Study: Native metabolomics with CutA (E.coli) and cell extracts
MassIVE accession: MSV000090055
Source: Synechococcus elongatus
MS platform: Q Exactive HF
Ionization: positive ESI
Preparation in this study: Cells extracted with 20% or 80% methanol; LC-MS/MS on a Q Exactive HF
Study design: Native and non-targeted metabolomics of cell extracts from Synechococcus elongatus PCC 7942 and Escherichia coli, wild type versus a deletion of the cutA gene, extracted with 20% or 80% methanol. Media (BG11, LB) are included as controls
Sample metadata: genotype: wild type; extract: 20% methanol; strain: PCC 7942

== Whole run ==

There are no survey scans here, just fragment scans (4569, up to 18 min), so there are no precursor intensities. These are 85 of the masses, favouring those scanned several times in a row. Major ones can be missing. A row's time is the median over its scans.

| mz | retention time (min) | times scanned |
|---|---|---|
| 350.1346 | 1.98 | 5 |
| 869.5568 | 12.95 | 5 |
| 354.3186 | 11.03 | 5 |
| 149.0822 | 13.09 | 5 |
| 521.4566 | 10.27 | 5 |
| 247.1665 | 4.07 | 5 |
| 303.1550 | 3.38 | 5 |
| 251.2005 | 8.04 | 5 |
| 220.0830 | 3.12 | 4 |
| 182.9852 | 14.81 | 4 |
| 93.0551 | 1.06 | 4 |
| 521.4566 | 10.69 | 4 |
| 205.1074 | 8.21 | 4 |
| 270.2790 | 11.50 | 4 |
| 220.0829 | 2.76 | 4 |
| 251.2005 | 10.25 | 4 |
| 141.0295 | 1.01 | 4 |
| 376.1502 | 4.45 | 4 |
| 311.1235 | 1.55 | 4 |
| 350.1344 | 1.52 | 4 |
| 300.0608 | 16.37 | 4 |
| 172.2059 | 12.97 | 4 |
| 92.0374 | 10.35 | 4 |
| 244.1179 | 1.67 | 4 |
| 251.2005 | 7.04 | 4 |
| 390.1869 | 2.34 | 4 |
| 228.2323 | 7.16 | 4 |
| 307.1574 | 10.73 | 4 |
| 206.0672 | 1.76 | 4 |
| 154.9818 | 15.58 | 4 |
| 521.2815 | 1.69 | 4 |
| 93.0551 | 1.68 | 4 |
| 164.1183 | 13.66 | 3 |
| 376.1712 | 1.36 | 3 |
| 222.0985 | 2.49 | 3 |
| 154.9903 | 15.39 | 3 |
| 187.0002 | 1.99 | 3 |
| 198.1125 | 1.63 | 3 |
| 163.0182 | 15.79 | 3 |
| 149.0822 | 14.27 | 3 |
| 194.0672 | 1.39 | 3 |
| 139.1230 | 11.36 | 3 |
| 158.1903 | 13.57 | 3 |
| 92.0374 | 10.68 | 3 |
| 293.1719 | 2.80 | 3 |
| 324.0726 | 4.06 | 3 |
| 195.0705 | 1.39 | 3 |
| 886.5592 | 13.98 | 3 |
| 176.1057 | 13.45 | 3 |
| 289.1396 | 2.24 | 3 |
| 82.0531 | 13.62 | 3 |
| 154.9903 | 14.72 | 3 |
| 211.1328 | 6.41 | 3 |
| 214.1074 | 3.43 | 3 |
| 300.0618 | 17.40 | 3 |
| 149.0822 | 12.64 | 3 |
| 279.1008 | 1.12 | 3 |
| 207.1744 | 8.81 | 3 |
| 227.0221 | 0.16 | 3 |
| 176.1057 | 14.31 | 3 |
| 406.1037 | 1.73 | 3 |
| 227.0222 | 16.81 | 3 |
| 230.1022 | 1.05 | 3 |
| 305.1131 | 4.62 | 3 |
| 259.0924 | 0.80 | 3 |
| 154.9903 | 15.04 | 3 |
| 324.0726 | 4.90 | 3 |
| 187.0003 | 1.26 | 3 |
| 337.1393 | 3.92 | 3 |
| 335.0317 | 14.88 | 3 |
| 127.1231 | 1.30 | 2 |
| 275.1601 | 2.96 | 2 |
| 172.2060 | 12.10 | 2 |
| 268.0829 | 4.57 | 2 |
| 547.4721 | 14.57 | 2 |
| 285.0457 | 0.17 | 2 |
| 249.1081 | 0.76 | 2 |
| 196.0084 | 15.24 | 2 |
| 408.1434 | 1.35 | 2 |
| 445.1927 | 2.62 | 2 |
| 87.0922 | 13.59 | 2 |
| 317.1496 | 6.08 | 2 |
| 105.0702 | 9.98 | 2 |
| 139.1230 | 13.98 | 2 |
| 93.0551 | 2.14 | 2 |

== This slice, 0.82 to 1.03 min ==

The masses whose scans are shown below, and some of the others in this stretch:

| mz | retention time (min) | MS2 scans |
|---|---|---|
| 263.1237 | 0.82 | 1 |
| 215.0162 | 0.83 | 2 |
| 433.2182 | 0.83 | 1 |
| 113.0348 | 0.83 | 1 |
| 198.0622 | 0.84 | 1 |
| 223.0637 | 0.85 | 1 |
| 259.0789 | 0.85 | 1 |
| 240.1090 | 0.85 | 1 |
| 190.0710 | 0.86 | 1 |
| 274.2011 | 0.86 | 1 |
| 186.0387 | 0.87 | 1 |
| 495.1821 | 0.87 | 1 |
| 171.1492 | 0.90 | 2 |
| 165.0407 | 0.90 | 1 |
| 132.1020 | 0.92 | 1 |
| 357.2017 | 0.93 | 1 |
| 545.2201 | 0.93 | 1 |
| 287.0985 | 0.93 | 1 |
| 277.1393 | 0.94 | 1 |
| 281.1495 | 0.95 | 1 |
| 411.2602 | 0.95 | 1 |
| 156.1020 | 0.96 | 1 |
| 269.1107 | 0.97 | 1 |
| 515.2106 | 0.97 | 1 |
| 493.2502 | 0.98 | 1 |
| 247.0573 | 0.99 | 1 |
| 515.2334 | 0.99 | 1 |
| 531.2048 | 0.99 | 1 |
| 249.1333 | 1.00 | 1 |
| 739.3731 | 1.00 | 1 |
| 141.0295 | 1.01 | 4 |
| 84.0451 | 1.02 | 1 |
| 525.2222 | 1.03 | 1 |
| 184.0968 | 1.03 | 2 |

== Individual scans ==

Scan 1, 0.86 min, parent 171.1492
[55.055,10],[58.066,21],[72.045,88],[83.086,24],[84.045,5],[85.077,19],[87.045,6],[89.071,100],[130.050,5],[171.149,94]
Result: C9H19N2O+; most likely C9H18N2O as [M+H]+. No structure assigned.
Fragment ions: 171.149: C9H19N2O+ (precursor) | 89.071: C3H9N2O+ | 85.077: C4H9N2+ | 84.045: C4H6NO+ | 83.086: C6H11+ | 72.045: C3H6NO+ | 58.066: C3H8N+ | 55.055: C4H7+
Chance of each structure for C9H18N2O [M+H]+: 3-Cyclohexyl-1,1-dimethylurea, CN(C)C(=O)NC1CCCCC1 0.27 | not listed 0.73

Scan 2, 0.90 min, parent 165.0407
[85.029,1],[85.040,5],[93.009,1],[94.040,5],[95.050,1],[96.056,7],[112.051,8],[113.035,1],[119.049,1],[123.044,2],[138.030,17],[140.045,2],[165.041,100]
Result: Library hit: Lumazine; C6H4N4O2; [M+H]+; Oc1nc(O)c2nccnc2n1. Belongs to Organoheterocyclic compounds / Pteridines and derivatives.
Fragment ions: 165.041: C6H5N4O2+ (precursor) | 138.030: C5H4N3O2+ | 94.040: C4H4N3+ | 93.009: C4HN2O+

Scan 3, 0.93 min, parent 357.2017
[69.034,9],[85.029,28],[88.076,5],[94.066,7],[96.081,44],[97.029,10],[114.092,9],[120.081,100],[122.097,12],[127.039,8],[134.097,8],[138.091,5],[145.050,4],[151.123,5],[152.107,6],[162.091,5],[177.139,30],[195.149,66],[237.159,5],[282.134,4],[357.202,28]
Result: Best ion formula, uncertain: C17H29N2O6+.
Fragment ions: 357.202: C17H29N2O6+ (precursor) | 282.134: C14H20NO5+ | 237.159: C13H21N2O2+ | 195.149: C11H19N2O+ | 177.139: C11H17N2+ | 162.091: C10H12NO+ | 152.107: C9H14NO+ | 151.123: C9H15N2+ | 145.050: C6H9O4+ | 138.091: C8H12NO+ | 134.097: C9H12N+ | 127.039: C6H7O3+ | 122.097: C8H12N+ | 120.081: C8H10N+ | 114.092: C6H12NO+ | 97.029: C5H5O2+ | 96.081: C6H10N+ | 94.066: C6H8N+ | 88.076: C4H10NO+ | 85.029: C4H5O2+ | 69.034: C4H5O+

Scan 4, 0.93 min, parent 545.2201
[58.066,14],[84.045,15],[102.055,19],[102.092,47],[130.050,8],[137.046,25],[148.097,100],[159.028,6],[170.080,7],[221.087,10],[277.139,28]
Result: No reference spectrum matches. Candidate ion formulas, none certain: C21H33N6O11+ 0.22. By mass alone: 148.097 C6H14NO3+, 137.046 C5H5N4O+, 130.050 C5H8NO3+, 102.092 C5H12NO+, 102.055 C4H8NO2+, 84.045 C4H6NO+. Commonly read as 84.045 (glutamate or glutamine fragment), though other structures fit.

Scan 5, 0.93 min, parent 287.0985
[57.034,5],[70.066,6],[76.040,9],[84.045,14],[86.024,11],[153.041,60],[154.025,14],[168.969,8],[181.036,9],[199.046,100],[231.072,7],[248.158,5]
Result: C10H15N4O6+ fits the precursor's mass; [M+H]+ of C10H14N4O6. Structure not assigned.
Fragment ions: 231.072: C7H11N4O5+ | 199.046: C6H7N4O4+ | 181.036: C6H5N4O3+ | 154.025: C5H4N3O3+ | 153.041: C5H5N4O2+ | 86.024: C3H4NO2+ | 84.045: C4H6NO+ | 76.040: C2H6NO2+ | 70.066: C4H8N+ | 57.034: C3H5O+

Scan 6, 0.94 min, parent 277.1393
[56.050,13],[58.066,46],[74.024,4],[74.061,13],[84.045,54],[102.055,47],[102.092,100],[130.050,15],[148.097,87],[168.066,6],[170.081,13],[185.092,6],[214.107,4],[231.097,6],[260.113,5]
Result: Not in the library, but it fragments like gamma-Glutamylleucine (CC(C)CC(NC(=O)CCC(N)C(=O)O)C(=O)O) offset by +15.9949 = +O. 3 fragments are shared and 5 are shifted. Ion C11H21N2O6+, neutral C11H20N2O6. Treat the relationship as a lead only.
Fragment ions: 260.113: C11H18NO6+ | 214.107: C10H16NO4+ | 148.097: C6H14NO3+ | 130.050: C5H8NO3+ | 102.092: C5H12NO+ | 102.055: C4H8NO2+ | 84.045: C4H6NO+ | 56.050: C3H6N+

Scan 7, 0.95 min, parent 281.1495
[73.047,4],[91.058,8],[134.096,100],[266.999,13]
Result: C14H21N2O4+; most likely C14H20N2O4 as [M+H]+. No structure assigned. Likely class: Carboxylic acids and derivatives.
Fragment ions: 134.096: C9H12N+
Chance of each structure for C14H20N2O4 [M+H]+: CNC(Cc1ccccc1)C(=O)NC(C(=O)O)C(C)O 0.14 | 2-[[4-(dimethylamino)phenyl]methylamino]pentanedioic acid, CN(C)c1ccc(CNC(CCC(=O)O)C(=O)O)cc1 0.07 | not listed 0.79

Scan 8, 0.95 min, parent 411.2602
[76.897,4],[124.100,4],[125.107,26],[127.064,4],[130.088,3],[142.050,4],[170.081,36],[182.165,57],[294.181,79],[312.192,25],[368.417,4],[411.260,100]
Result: Best ion formula, uncertain: C20H35N4O5+.
Fragment ions: 411.260: C20H35N4O5+ (precursor) | 312.192: C15H26N3O4+ | 294.181: C15H24N3O3+ | 182.165: C10H20N3+ | 170.081: C8H12NO3+ | 142.050: C6H8NO3+ | 125.107: C7H13N2+

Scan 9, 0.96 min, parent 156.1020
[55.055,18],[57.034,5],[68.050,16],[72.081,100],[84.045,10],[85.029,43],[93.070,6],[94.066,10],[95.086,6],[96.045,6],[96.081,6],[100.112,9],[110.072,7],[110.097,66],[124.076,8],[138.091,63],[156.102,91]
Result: Ion formula C8H14NO2+; adduct and structure open.
Fragment ions: 156.102: C8H14NO2+ (precursor) | 138.091: C8H12NO+ | 124.076: C7H10NO+ | 110.097: C7H12N+ | 100.112: C6H14N+ | 96.081: C6H10N+ | 96.045: C5H6NO+ | 95.086: C7H11+ | 94.066: C6H8N+ | 93.070: C7H9+ | 85.029: C4H5O2+ | 84.045: C4H6NO+ | 72.081: C4H10N+ | 68.050: C4H6N+ | 57.034: C3H5O+ | 55.055: C4H7+

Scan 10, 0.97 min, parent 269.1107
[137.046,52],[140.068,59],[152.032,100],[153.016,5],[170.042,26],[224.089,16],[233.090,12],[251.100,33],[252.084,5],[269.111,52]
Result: C10H18N2NaO5+; most likely C10H18N2O5 as [M+Na]+. No structure assigned. Likely class: Carboxylic acids and derivatives.
Fragment ions: 269.111: C10H18N2NaO5+ (precursor) | 252.084: C10H15NNaO5+ | 251.100: C10H16N2NaO4+ | 224.089: C9H15NNaO4+ | 170.042: C5H9NNaO4+ | 153.016: C5H6NaO4+ | 152.032: C5H7NNaO3+ | 140.068: C5H11NNaO2+
Chance of each structure for C10H18N2O5 [M+Na]+: gamma-glutamylvaline, CC(C)C(NC(=O)CCC(N)C(=O)O)C(=O)O 0.09 | CC(C)C(N)C(=O)OC(=O)CCC(N)C(=O)O 0.07 | not listed 0.84

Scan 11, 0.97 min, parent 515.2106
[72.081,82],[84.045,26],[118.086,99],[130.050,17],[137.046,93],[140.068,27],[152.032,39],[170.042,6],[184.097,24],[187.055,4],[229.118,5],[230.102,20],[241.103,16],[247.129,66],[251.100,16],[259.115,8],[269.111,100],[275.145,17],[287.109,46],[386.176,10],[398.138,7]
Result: Best formula C23H29F3N4O6 as [M+H]+; not identified further.
Fragment ions: 386.176: C22H25FNO4+ | 230.102: C10H16NO5+ | 229.118: C10H17N2O4+ | 184.097: C9H14NO3+ | 152.032: C5H5F3NO+ | 140.068: C5H9F3N+ | 137.046: C5H5N4O+ | 130.050: C5H8NO3+ | 118.086: C5H12NO2+ | 84.045: C4H6NO+ | 72.081: C4H10N+

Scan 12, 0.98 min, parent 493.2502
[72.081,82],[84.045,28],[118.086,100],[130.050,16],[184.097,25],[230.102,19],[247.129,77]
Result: Appears at about the same time as scan 10, and the two masses fit one molecule, C10H18N2O5, as [M+Na]+ there and [2M+H]+ here. That would make the ion C20H37N4O10+.
Fragment ions: 247.129: C10H19N2O5+ | 230.102: C10H16NO5+ | 184.097: C9H14NO3+ | 130.050: C5H8NO3+ | 118.086: C5H12NO2+ | 84.045: C4H6NO+ | 72.081: C4H10N+

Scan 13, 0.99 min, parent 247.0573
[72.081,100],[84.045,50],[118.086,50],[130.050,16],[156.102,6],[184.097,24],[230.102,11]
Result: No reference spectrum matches. Candidate ion formulas, none certain: C9H15N2O2S2+ 0.15. By mass alone: 130.050 C5H8NO3+, 118.086 C5H12NO2+, 84.045 C4H6NO+. Commonly read as 84.045 (glutamate or glutamine fragment), though other structures fit.

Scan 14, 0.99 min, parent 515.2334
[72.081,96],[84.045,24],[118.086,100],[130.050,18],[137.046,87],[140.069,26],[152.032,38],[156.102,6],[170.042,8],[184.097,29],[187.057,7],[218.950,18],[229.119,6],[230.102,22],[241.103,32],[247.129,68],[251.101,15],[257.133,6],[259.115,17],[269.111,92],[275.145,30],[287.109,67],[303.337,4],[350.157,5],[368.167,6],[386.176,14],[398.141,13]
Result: Comes out with scan 10, and together they fit one molecule, C10H18N2O5, as [M+Na]+ there and [2M+Na]+ here. Tentatively gamma-glutamylvaline, CC(C)C(NC(=O)CCC(N)C(=O)O)C(=O)O (C10H18N2O5, [2M+Na]+). This ion alone may not settle the call.
Fragment ions: 398.141: C14H23N4NaO8+• | 368.167: C13H26N3O9+ | 350.157: C13H24N3O8+ | 287.109: C8H19N2O9+ | 269.111: C10H18N2NaO5+ | 251.101: C10H16N2NaO4+ | 247.129: C10H19N2O5+ | 241.103: C7H17N2O7+ | 230.102: C10H16NO5+ | 229.119: C10H17N2O4+ | 218.950: C2N2NaO9+ | 187.057: C3H11N2O7+ | 184.097: C9H14NO3+ | 170.042: C5H9NNaO4+ | 156.102: C8H14NO2+ | 152.032: C5H7NNaO3+ | 140.069: C5H11NNaO2+ | 137.046: C5H5N4O+ | 130.050: C5H8NO3+ | 118.086: C5H12NO2+ | 84.045: C4H6NO+ | 72.081: C4H10N+

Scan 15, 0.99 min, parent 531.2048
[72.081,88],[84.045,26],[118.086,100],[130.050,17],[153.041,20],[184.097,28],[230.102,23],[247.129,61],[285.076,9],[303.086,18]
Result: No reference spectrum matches. No formula scored well. By mass alone: 130.050 C5H8NO3+, 118.086 C5H12NO2+, 84.045 C4H6NO+. Commonly read as 84.045 (glutamate or glutamine fragment), though other structures fit.

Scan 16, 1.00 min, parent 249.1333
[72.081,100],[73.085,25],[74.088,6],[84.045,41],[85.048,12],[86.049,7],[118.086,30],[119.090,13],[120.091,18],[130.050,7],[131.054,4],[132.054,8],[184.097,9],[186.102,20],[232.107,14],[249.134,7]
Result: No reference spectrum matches. No formula scored well. Mass differences fit NH3 to 232.107, C5H7NO3 to 120.091. By mass alone: 118.086 C5H12NO2+, 84.045 C4H6NO+. Commonly read as 84.045 (glutamate or glutamine fragment), though other structures fit.

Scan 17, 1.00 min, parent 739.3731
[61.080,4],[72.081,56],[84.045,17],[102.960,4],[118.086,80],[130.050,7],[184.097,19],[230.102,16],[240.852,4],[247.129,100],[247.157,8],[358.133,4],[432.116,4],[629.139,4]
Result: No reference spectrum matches. No formula scored well. By mass alone: 130.050 C5H8NO3+, 118.086 C5H12NO2+, 84.045 C4H6NO+. Commonly read as 84.045 (glutamate or glutamine fragment), though other structures fit.

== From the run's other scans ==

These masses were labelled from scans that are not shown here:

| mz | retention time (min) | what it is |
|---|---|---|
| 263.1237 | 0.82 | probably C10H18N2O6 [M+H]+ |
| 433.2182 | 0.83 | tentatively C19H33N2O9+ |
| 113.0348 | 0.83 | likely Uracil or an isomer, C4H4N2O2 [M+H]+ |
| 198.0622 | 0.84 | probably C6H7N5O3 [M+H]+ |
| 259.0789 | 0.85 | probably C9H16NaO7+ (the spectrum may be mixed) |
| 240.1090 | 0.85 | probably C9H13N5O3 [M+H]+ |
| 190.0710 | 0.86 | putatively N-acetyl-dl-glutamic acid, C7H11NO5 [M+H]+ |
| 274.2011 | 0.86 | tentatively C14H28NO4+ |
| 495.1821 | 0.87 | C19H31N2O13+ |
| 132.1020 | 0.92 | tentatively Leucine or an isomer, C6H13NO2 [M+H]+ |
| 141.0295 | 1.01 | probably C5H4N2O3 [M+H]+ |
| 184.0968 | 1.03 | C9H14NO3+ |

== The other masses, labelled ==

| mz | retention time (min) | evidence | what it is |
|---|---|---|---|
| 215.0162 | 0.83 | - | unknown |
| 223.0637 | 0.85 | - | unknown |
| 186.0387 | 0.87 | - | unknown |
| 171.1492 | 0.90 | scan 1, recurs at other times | probably C9H18N2O [M+H]+ (perhaps background, or a peak's tail) |
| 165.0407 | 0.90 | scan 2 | putatively Lumazine, C6H4N4O2 [M+H]+ |
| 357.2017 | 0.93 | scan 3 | tentatively C17H29N2O6+ |
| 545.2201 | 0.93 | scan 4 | unknown |
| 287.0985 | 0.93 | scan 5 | probably C10H14N4O6 [M+H]+ |
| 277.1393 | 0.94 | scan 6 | C11H21N2O6+ |
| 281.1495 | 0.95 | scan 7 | probably C14H20N2O4 [M+H]+ |
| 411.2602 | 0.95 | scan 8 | tentatively C20H35N4O5+ |
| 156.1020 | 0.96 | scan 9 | C8H14NO2+ |
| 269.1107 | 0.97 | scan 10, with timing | probably [M+Na]+ of the molecule that gives 515.2334 (tentatively gamma-glutamylvaline) |
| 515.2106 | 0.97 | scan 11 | probably C23H29F3N4O6 [M+H]+ |
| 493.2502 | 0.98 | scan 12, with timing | probably [2M+H]+ of the molecule that gives 515.2334 (tentatively gamma-glutamylvaline) |
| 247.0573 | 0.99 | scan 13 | unknown |
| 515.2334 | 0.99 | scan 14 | tentatively gamma-glutamylvaline, C10H18N2O5 [2M+Na]+ |
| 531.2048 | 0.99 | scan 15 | unknown |
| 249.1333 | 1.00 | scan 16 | unknown |
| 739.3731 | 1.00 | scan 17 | unknown |
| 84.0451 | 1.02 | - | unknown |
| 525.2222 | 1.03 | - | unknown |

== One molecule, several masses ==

- At 0.99 min, 3 masses probably come from one molecule, tentatively gamma-glutamylvaline (C10H18N2O5): 515.2334 [2M+Na]+, 269.1107 [M+Na]+ and 493.2502 [2M+H]+.